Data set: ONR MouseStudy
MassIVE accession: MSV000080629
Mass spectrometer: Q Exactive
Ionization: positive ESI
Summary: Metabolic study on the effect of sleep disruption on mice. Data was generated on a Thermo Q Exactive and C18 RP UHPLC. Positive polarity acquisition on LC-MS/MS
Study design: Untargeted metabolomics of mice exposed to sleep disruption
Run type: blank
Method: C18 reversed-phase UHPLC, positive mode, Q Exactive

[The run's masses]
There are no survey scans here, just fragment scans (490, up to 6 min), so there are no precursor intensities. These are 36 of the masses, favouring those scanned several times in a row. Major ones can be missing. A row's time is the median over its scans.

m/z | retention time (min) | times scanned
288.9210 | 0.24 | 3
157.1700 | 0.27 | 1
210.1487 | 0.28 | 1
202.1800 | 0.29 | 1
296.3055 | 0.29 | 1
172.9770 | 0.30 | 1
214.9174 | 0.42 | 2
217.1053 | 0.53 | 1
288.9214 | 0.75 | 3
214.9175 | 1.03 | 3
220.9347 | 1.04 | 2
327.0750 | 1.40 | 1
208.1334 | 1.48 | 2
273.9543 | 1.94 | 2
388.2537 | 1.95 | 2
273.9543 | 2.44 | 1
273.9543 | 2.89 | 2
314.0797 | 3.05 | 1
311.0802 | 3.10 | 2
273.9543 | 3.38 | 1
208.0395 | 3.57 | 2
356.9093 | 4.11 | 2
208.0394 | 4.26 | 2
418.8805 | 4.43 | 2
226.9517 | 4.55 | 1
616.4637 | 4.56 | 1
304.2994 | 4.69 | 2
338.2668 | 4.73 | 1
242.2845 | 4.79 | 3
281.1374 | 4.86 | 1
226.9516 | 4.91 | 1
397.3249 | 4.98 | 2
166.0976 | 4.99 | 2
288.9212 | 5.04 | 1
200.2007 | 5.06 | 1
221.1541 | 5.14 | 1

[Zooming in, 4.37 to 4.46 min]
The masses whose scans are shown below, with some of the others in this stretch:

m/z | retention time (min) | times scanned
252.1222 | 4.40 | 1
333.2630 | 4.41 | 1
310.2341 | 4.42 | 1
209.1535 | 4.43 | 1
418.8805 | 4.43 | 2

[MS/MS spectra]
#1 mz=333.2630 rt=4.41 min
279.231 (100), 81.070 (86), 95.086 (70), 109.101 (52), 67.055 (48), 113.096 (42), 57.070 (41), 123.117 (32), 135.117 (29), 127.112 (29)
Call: C18H37O5+; most likely C18H36O5 as [M+H]+. No structure assigned. Confidence 0.95. Likely class: Fatty Acyls.
Ranked candidates for C18H36O5 [M+H]+: 0.09 9,11,12-trihydroxyoctadecanoic acid, CCCCCCC(O)C(O)CC(O)CCCCCCCC(=O)O; 0.06 10,11,12-trihydroxyoctadecanoic acid, CCCCCCC(O)C(O)C(O)CCCCCCCCC(=O)O; 0.05 9,10,12-trihydroxyoctadecanoic acid, CCCCCCC(O)CC(O)C(O)CCCCCCCC(=O)O; 0.80 not listed
Fragment ions: 57.070: C4H9+; 67.055: C5H7+; 81.070: C6H9+; 95.086: C7H11+; 109.101: C8H13+; 113.096: C7H13O+; 123.117: C9H15+; 127.112: C8H15O+; 135.117: C10H15+; 279.231: C18H31O2+

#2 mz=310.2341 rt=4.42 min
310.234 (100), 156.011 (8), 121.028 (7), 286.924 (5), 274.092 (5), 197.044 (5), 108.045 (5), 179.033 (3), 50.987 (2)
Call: Composition C16H33NNaO3+; not identified further. This ion alone may not settle the call.

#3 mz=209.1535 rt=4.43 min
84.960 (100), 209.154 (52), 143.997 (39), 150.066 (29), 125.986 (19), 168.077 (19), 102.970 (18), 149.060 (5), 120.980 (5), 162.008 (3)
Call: Ion formula probably C13H21O2+. This ion alone may not settle the call. Some main peaks are unassigned, so the spectrum may be mixed.

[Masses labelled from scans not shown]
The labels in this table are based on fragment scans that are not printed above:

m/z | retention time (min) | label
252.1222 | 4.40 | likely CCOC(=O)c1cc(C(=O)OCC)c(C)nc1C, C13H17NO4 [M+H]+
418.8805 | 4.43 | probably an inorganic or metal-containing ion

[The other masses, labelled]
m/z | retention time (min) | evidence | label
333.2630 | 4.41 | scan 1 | probably C18H36O5 [M+H]+
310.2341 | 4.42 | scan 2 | probably C16H33NNaO3+
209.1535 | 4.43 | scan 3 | tentatively C13H21O2+ (the spectrum may be mixed)